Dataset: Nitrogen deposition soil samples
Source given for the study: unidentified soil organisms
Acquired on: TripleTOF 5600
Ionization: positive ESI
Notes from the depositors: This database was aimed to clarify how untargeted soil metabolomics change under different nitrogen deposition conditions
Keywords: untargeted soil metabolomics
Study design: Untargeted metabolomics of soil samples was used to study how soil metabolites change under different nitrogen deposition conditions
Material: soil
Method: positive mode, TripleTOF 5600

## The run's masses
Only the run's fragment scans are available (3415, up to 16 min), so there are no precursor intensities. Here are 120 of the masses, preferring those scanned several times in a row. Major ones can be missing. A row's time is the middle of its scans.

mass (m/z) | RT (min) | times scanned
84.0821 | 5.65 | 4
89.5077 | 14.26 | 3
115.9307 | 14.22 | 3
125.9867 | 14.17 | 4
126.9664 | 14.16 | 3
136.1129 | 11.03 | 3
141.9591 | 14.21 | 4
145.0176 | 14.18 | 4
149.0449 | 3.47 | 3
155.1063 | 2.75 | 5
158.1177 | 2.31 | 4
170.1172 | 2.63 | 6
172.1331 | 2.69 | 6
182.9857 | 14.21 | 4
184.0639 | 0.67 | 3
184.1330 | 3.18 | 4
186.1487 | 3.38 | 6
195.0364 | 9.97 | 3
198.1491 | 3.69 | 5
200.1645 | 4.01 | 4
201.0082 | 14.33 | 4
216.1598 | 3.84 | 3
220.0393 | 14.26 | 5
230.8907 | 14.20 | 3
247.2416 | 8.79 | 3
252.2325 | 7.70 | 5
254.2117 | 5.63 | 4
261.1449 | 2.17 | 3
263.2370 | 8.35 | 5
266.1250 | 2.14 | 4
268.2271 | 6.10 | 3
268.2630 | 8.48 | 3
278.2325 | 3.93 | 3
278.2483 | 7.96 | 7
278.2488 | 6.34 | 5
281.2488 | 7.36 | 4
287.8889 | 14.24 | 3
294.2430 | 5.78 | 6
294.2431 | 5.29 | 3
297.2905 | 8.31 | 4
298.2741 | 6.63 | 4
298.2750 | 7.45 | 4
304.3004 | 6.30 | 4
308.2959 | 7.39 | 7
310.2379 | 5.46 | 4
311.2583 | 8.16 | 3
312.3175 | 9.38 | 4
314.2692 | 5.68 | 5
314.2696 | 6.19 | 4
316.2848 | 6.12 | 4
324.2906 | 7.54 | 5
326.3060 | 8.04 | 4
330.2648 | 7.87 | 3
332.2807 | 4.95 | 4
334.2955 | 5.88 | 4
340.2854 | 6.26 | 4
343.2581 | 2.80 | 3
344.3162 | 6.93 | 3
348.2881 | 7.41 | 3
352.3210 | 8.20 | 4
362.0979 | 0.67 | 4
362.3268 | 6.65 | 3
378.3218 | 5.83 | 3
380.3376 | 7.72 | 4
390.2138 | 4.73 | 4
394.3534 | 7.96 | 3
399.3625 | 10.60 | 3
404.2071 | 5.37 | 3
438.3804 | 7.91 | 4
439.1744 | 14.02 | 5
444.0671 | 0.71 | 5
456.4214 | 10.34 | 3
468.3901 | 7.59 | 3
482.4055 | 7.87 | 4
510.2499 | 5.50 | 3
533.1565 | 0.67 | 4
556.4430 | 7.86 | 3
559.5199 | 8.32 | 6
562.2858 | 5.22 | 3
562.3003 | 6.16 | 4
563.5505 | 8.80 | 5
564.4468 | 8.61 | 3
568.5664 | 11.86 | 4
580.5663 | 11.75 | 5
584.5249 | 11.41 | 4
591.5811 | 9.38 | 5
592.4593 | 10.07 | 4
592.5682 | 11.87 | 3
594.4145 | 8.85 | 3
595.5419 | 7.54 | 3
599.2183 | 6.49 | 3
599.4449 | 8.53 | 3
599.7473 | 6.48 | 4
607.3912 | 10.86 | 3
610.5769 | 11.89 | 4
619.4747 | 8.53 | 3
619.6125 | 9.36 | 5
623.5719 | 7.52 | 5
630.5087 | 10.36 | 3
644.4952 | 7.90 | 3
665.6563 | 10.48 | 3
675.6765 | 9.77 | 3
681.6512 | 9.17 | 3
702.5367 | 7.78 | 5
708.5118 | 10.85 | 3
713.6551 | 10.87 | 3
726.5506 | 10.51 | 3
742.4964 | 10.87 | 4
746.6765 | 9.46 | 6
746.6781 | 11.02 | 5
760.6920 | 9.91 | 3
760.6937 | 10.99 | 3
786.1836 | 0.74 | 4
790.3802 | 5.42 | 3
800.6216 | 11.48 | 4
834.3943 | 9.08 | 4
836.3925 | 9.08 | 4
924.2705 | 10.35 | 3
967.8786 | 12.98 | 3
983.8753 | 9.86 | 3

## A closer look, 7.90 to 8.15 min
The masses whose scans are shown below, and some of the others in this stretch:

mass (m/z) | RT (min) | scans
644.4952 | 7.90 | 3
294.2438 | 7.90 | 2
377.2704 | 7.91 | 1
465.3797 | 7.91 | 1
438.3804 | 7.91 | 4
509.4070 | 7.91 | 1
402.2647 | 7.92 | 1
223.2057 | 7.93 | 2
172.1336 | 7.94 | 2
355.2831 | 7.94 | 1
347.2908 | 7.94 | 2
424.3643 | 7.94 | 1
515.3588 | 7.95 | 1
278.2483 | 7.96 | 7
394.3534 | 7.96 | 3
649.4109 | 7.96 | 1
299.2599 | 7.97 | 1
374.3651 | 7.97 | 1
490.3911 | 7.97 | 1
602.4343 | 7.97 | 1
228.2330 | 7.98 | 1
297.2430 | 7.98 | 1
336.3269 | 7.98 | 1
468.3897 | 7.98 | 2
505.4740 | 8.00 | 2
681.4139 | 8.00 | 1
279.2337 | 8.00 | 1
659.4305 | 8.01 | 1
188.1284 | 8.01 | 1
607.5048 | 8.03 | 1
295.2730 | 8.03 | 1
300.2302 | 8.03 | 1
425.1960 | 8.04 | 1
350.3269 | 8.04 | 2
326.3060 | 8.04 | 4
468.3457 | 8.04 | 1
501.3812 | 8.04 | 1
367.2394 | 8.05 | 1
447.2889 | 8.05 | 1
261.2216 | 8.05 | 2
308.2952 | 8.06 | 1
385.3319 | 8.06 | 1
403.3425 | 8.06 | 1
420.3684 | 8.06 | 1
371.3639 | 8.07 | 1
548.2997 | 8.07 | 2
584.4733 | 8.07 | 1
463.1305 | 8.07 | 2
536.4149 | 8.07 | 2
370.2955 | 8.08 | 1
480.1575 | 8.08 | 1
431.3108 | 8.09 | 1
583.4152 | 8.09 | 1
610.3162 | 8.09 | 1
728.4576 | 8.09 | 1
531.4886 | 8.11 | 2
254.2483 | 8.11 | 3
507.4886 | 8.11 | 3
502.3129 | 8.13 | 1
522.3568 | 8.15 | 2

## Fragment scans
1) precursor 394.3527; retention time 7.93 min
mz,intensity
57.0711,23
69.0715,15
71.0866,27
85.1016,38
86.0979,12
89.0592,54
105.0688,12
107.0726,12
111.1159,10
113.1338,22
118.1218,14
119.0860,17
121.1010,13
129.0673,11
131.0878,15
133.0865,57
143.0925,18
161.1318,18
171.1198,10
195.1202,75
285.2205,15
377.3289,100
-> Best ion formula, uncertain: C21H48NO5+.
Peaks: 377.3289 = C21H45O5+ loss of NH3; 161.1318 = C12H17+; 121.1010 = C9H13+; 119.0860 = C9H11+; 113.1338 = C8H17+; 111.1159 = C8H15+; 105.0688 = C8H9+; 85.1016 = C6H13+; 71.0866 = C5H11+; 69.0715 = C5H9+; 57.0711 = C4H9+
Chance of each structure for C21H44O5 [M+NH4]+: 0.38 2-[2-[2-(2-tridecoxyethoxy)ethoxy]ethoxy]ethanol, CCCCCCCCCCCCCOCCOCCOCCOCCO; 0.06 2-[2-[2-[2-(11-methyldodecoxy)ethoxy]ethoxy]ethoxy]ethanol, CC(C)CCCCCCCCCCOCCOCCOCCOCCO; 0.03 2-[2-[2-(2-tridecan-7-yloxyethoxy)ethoxy]ethoxy]ethanol, CCCCCCC(CCCCCC)OCCOCCOCCOCCO; 0.53 something else

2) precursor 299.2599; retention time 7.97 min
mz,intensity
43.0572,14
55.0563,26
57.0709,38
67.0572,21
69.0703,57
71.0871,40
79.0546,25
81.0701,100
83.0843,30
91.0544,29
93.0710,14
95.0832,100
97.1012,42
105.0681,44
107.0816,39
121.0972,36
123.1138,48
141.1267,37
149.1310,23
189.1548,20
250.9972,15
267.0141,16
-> C18H35O3+; most likely C18H34O3 as [M+H]+. No structure assigned. This scan alone may not settle the call.
Peaks: 141.1267 = C9H17O+; 97.1012 = C7H13+; 93.0710 = C7H9+; 91.0544 = C7H7+; 83.0843 = C6H11+; 81.0701 = C6H9+; 79.0546 = C6H7+; 71.0871 = C5H11+; 69.0703 = C5H9+; 57.0709 = C4H9+

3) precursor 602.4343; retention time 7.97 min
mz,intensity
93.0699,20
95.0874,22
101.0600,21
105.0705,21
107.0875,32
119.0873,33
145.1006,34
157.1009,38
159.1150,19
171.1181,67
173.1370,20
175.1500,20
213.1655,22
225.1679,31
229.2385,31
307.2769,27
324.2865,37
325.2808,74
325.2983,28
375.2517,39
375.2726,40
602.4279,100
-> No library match. No confident formula. Small ions: 171.1181 C13H15+, 105.0705 C8H9+.

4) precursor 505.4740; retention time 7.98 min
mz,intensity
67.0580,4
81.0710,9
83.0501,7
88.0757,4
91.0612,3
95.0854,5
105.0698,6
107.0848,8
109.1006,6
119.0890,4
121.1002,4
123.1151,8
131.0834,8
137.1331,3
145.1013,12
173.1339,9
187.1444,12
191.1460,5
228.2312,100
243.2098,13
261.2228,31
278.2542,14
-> Best ion formula, uncertain: C32H61N2O2+.
Peaks: 261.2228 = C18H29O+; 243.2098 = C18H27+; 228.2312 = C14H30NO+; 187.1444 = C9H19N2O2+; 173.1339 = C13H17+; 145.1013 = C11H13+; 131.0834 = C5H11N2O2+; 109.1006 = C8H13+; 107.0848 = C8H11+; 105.0698 = C8H9+; 95.0854 = C7H11+; 88.0757 = C4H10NO+; 83.0501 = C5H7O+; 81.0710 = C6H9+
Chance of each structure for C32H57NO2 [M+NH4]+: 0.20 CCC=CCC=CCC=CCCCCCCCC(=O)NC(=O)CCCCCCCCCCCCC (in silico); 0.80 something else

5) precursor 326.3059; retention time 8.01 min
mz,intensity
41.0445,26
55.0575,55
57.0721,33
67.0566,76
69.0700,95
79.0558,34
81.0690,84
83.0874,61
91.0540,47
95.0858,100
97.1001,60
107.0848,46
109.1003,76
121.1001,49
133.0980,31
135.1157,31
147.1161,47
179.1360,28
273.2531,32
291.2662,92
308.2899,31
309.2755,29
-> The ion is C20H40NO2+.

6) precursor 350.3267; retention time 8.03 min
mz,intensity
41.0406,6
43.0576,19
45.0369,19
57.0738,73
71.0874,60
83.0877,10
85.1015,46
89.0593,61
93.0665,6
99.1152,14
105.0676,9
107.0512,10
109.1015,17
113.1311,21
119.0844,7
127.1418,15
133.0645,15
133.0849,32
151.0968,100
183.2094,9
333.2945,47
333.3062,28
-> The ion is C19H44NO4+. This scan alone may not settle the call.

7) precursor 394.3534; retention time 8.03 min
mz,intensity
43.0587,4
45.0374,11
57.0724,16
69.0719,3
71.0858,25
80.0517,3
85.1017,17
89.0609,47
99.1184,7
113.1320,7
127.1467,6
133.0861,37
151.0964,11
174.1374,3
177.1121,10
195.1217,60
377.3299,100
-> C21H48NO5+; most likely C21H44O5 as [M+NH4]+. No structure assigned. This scan alone may not settle the call.
Peaks: 377.3299 = C21H45O5+ loss of NH3; 195.1217 = C8H19O5+; 151.0964 = C6H15O4+; 113.1320 = C8H17+; 99.1184 = C7H15+; 85.1017 = C6H13+; 71.0858 = C5H11+
Chance of each structure for C21H44O5 [M+NH4]+: 0.24 2-[2-[2-(2-tridecoxyethoxy)ethoxy]ethoxy]ethanol, CCCCCCCCCCCCCOCCOCCOCCOCCO; 0.05 2-[2-[2-[2-(11-methyldodecoxy)ethoxy]ethoxy]ethoxy]ethanol, CC(C)CCCCCCCCCCOCCOCCOCCOCCO; 0.71 something else

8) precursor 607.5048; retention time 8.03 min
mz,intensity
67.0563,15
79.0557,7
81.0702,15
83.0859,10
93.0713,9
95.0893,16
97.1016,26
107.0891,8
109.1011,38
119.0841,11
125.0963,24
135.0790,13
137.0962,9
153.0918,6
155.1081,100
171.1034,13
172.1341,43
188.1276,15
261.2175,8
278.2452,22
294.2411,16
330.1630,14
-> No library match. No confident formula. Small ions: 155.1081 C9H15O2+, 97.1016 C7H13+, 93.0713 C7H9+, 83.0859 C6H11+, 81.0702 C6H9+, 79.0557 C6H7+.

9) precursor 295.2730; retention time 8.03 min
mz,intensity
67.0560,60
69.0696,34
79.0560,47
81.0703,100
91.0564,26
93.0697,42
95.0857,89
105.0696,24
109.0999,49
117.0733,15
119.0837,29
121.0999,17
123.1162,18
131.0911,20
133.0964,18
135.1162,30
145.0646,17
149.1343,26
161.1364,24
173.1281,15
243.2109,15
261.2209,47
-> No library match. No confident formula. Small ions: 95.0857 C7H11+, 81.0703 C6H9+, 79.0560 C6H7+, 69.0696 C5H9+.

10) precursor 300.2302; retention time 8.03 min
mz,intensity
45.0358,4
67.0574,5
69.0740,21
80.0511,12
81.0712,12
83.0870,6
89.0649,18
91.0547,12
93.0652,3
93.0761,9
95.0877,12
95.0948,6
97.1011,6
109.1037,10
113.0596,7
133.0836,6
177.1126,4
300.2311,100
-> The ion is C18H31NNaO+. Another ion of the same compound would help confirm this.

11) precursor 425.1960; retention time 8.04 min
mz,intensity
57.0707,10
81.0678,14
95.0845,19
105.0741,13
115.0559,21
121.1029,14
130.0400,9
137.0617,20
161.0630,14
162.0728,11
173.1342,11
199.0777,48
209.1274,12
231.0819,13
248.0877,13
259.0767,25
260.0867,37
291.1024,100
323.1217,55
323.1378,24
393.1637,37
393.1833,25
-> Best ion formula, uncertain: C25H29O6+. This scan alone may not settle the call.

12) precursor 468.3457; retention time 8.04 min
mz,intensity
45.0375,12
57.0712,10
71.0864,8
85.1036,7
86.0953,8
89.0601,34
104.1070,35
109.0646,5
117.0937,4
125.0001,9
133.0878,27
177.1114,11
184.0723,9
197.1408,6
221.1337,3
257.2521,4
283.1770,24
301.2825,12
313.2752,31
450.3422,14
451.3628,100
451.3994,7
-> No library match. No confident formula. Small ions: 104.1070 C5H14NO+, 89.0601 C4H9O2+, 86.0953 C5H12N+, 71.0864 C5H11+, 57.0712 C4H9+. Often a marker: 104.1070 (choline), 89.0601 (polyethylene glycol unit); isomers are possible.

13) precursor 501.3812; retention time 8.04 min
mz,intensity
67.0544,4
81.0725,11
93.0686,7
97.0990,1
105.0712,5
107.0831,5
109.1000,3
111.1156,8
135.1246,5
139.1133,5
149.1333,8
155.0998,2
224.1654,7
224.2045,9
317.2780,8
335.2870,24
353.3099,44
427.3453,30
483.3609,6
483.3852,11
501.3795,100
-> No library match. No confident formula. Small ions: 149.1333 C11H17+, 139.1133 C9H15O+, 111.1156 C8H15+, 105.0712 C8H9+, 67.0544 C5H7+.

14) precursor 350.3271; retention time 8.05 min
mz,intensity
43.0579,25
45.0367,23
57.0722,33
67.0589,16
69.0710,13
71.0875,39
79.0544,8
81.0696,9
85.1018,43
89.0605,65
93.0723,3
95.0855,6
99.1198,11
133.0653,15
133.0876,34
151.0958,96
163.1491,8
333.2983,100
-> [M+NH4]+ of C19H40O4; a weak lead is 2-[2-(2-tridecoxyethoxy)ethoxy]ethanol, CCCCCCCCCCCCCOCCOCCOCCO or something close to it.
Peaks: 333.2983 = C19H41O4+ loss of NH3; 163.1491 = C12H19+; 151.0958 = C6H15O4+; 95.0855 = C7H11+; 85.1018 = C6H13+; 81.0696 = C6H9+; 79.0544 = C6H7+; 69.0710 = C5H9+
Chance of each structure for C19H40O4 [M+NH4]+: 0.35 2-[2-(2-tridecoxyethoxy)ethoxy]ethanol, CCCCCCCCCCCCCOCCOCCOCCO; 0.05 2-[2-[2-(11-methyldodecoxy)ethoxy]ethoxy]ethanol, CC(C)CCCCCCCCCCOCCOCCOCCO; 0.60 something else

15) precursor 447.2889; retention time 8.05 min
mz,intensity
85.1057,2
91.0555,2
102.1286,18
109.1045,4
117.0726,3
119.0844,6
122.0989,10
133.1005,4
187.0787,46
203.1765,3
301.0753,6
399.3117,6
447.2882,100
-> Best ion formula, uncertain: C28H40NaO3+. Another ion of the same compound would help confirm this.

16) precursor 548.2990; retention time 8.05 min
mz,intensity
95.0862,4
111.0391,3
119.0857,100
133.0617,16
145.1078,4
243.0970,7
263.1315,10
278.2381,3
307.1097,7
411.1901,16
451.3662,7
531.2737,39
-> C33H42NO6+; most likely C33H38O6 as [M+NH4]+. No structure assigned. This scan alone may not settle the call.
Peaks: 531.2737 = C33H39O6+ loss of NH3; 119.0857 = C9H11+; 95.0862 = C7H11+

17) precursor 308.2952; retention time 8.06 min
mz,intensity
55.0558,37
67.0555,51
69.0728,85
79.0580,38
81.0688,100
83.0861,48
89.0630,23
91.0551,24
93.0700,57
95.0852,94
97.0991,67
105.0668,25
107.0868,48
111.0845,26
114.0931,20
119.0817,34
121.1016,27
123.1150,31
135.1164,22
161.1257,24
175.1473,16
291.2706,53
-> Tentatively the lipid FA 20:2 amide (C20H37NO, [M+H]+).
Peaks: 291.2706 = C20H35O+ loss of NH3; 135.1164 = C10H15+; 121.1016 = C9H13+; 114.0931 = C6H12NO+; 107.0868 = C8H11+; 95.0852 = C7H11+; 93.0700 = C7H9+; 91.0551 = C7H7+; 83.0861 = C6H11+; 81.0688 = C6H9+; 67.0555 = C5H7+; 55.0558 = C4H7+

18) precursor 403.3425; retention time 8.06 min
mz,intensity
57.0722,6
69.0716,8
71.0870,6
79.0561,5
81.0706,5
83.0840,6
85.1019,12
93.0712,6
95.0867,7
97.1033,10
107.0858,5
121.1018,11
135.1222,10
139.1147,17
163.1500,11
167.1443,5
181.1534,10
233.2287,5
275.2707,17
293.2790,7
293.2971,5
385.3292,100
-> Best ion formula, uncertain: C23H47O5+.
Peaks: 385.3292 = C23H45O4+ loss of H2O; 167.1443 = C11H19O+; 163.1500 = C12H19+; 121.1018 = C9H13+; 107.0858 = C8H11+; 95.0867 = C7H11+; 93.0712 = C7H9+; 85.1019 = C6H13+; 81.0706 = C6H9+; 71.0870 = C5H11+

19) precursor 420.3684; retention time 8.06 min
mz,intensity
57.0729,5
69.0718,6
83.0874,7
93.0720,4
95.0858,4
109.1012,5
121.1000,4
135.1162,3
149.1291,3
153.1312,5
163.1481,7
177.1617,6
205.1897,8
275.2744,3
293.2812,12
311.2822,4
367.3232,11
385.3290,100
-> Best ion formula, uncertain: C23H50NO5+. Another ion of the same compound would help confirm this.
Peaks: 385.3290 = C23H45O4+ loss of H2O + NH3; 367.3232 = C23H43O3+ loss of 2 H2O + NH3; 163.1481 = C12H19+; 109.1012 = C8H13+; 95.0858 = C7H11+

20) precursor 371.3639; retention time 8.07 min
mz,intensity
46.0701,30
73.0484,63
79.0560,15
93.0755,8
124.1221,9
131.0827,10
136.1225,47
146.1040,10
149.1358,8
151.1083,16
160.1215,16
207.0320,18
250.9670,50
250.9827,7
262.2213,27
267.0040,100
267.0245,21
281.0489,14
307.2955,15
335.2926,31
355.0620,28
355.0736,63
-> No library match. No confident formula. Small ions: 79.0560 C6H7+.

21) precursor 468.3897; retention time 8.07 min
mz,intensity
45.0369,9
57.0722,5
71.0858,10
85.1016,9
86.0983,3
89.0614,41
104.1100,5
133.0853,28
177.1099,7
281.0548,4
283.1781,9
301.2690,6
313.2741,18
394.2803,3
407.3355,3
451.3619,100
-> [M+NH4]+ of C24H50O7; a weak lead is Hexaethylene glycol monododecyl ether, CCCCCCCCCCCCOCCOCCOCCOCCOCCOCCO or something close to it. Likely class: Organooxygen compounds.
Peaks: 451.3619 = C24H51O7+ loss of NH3; 283.1781 = C12H27O7+; 85.1016 = C6H13+; 71.0858 = C5H11+

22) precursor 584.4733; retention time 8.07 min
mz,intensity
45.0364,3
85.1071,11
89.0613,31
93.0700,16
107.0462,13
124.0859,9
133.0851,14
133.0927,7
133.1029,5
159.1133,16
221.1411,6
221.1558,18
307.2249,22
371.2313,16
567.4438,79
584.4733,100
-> Best ion formula, uncertain: C30H66NO9+. This spectrum alone may not be enough to confirm it.
Peaks: 584.4733 = C30H66NO9+ precursor; 567.4438 = C30H63O9+ loss of NH3; 371.2313 = C16H35O9+; 307.2249 = C19H31O3+; 221.1558 = C14H21O2+; 133.1029 = C10H13+; 133.0851 = C6H13O3+; 93.0700 = C7H9+; 89.0613 = C4H9O2+
Chance of each structure for C30H62O9 [M+NH4]+: 0.23 CCCCCCCCCCCCCCOCCOCCOCCOCCOCCOCCOCCOCCO; 0.77 something else

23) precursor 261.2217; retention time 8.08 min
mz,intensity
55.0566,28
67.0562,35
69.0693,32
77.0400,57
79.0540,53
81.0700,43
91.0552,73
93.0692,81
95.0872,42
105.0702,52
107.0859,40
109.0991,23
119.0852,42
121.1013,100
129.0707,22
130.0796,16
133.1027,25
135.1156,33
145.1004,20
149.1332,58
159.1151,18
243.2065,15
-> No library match. Formula candidates: C18H29O+ 0.76. If C18H29O+: fragment formulas: 149.1332 C11H17+, 145.1004 C11H13+, 133.1027 C10H13+, 129.0707 C10H9+, 121.1013 C9H13+, 119.0852 C9H11+, 107.0859 C8H11+, 105.0702 C8H9+, 95.0872 C7H11+, 93.0692 C7H9+, 91.0552 C7H7+, 81.0700 C6H9+, 79.0540 C6H7+, 77.0400 C6H5+, 69.0693 C5H9+.

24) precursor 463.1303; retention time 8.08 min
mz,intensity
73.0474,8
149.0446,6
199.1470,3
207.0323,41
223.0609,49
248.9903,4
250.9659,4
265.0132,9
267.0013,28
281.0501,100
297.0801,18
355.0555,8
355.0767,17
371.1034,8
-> Reads as siloxane background ion.

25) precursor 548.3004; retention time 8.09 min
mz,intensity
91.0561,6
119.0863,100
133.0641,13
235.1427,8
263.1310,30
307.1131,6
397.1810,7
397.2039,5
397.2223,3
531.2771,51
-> Best ion formula, uncertain: C33H42NO6+.
Peaks: 531.2771 = C33H39O6+ loss of NH3; 397.2039 = C24H29O5+; 133.0641 = C9H9O+; 119.0863 = C9H11+

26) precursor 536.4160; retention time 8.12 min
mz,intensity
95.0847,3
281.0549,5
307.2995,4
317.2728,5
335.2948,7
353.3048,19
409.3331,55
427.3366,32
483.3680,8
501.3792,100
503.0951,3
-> C28H58NO8+; most likely C28H54O8 as [M+NH4]+. No structure assigned. Likely class: Glycerolipids.
Peaks: 501.3792 = C28H53O7+ loss of H2O + NH3; 483.3680 = C28H51O6+ loss of 2 H2O + NH3; 409.3331 = C25H45O4+
Chance of each structure for C28H54O8 [M+NH4]+: 0.15 O=C(CCCCCCCCCCCCCCCCCCCCC(=O)OCC(O)CO)OCC(O)CO (in silico); 0.05 O=C(CCCCCCCCCCCCCCCCCCCCC(=O)OC(CO)CO)OC(CO)CO (in silico); 0.05 CC(C)CCCCCCCCCCCCCCCC(CC(=O)OCC(O)CO)C(=O)OCC(O)CO; 0.75 something else

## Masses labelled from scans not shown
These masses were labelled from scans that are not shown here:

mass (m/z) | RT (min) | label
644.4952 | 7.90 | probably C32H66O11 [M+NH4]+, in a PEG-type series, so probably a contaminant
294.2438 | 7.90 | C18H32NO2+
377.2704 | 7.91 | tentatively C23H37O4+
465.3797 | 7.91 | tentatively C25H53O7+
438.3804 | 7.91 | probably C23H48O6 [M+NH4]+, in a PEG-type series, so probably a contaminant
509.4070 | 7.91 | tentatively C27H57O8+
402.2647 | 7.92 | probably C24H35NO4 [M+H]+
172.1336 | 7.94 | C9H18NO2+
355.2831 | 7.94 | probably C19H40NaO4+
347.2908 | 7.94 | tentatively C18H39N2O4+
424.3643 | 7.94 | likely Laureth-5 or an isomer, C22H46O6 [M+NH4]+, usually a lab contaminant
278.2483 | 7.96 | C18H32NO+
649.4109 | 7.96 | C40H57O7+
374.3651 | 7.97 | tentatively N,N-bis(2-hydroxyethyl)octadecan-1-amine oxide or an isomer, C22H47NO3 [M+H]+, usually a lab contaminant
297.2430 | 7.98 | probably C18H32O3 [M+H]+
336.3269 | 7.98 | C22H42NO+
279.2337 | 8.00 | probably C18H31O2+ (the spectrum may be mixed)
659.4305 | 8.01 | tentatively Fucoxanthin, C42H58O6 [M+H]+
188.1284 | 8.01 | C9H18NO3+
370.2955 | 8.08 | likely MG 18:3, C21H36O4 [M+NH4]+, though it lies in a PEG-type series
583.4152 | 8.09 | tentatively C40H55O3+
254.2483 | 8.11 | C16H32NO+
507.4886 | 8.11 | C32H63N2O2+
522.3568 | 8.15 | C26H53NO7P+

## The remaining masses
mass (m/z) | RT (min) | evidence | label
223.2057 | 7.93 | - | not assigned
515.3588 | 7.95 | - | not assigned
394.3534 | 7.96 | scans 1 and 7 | probably C21H44O5 [M+NH4]+, in a PEG-type series, so probably a contaminant
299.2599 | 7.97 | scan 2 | probably C18H34O3 [M+H]+
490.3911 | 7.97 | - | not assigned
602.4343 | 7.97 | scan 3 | not assigned
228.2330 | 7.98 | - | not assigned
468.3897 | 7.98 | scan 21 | tentatively Hexaethylene glycol monododecyl ether or an isomer, C24H50O7 [M+NH4]+, usually a lab contaminant
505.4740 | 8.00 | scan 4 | tentatively C32H61N2O2+
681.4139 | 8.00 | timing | probably [M+Na]+ of the molecule that gives 659.4305 (tentatively Fucoxanthin)
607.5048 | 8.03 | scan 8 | not assigned
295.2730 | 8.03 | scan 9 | not assigned
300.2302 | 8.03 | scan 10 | probably C18H31NNaO+
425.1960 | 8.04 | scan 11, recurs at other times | tentatively C25H29O6+ (perhaps background, or a peak's tail)
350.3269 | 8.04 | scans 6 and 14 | tentatively 2-[2-(2-tridecoxyethoxy)ethoxy]ethanol or an isomer, C19H40O4 [M+NH4]+, usually a lab contaminant
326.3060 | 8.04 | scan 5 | probably C20H40NO2+
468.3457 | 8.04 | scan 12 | not assigned
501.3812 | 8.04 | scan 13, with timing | probably [M+H-H2O]+ of the molecule that gives 536.4149 (C28H54O8)
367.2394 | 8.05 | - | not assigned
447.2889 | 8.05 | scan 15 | tentatively C28H40NaO3+
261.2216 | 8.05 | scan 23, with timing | probably [M+H-2H2O]+ of the molecule that gives 297.2430 (C18H32O3)
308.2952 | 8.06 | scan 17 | tentatively FA 20:2 amide, C20H37NO [M+H]+
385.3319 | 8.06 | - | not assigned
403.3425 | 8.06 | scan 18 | tentatively C23H47O5+
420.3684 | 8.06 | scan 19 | tentatively C23H50NO5+
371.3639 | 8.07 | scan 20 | not assigned
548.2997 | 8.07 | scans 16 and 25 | probably C33H38O6 [M+NH4]+
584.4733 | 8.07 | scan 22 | tentatively C30H66NO9+
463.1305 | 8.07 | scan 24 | probably a siloxane background ion
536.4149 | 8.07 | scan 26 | probably C28H54O8 [M+NH4]+
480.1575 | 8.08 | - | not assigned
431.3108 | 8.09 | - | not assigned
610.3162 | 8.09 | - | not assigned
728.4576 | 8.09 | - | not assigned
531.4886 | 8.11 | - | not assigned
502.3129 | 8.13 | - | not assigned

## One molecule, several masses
- At 7.98 min, 2 masses probably come from one molecule, C18H32O3: 297.2430 [M+H]+ and 261.2216 [M+H-2H2O]+.
- At 8.01 min, 2 masses probably come from one molecule, tentatively Fucoxanthin (C42H58O6): 659.4305 [M+H]+ and 681.4139 [M+Na]+.
- At 8.07 min, 2 masses probably come from one molecule, C28H54O8: 536.4149 [M+NH4]+ and 501.3812 [M+H-H2O]+.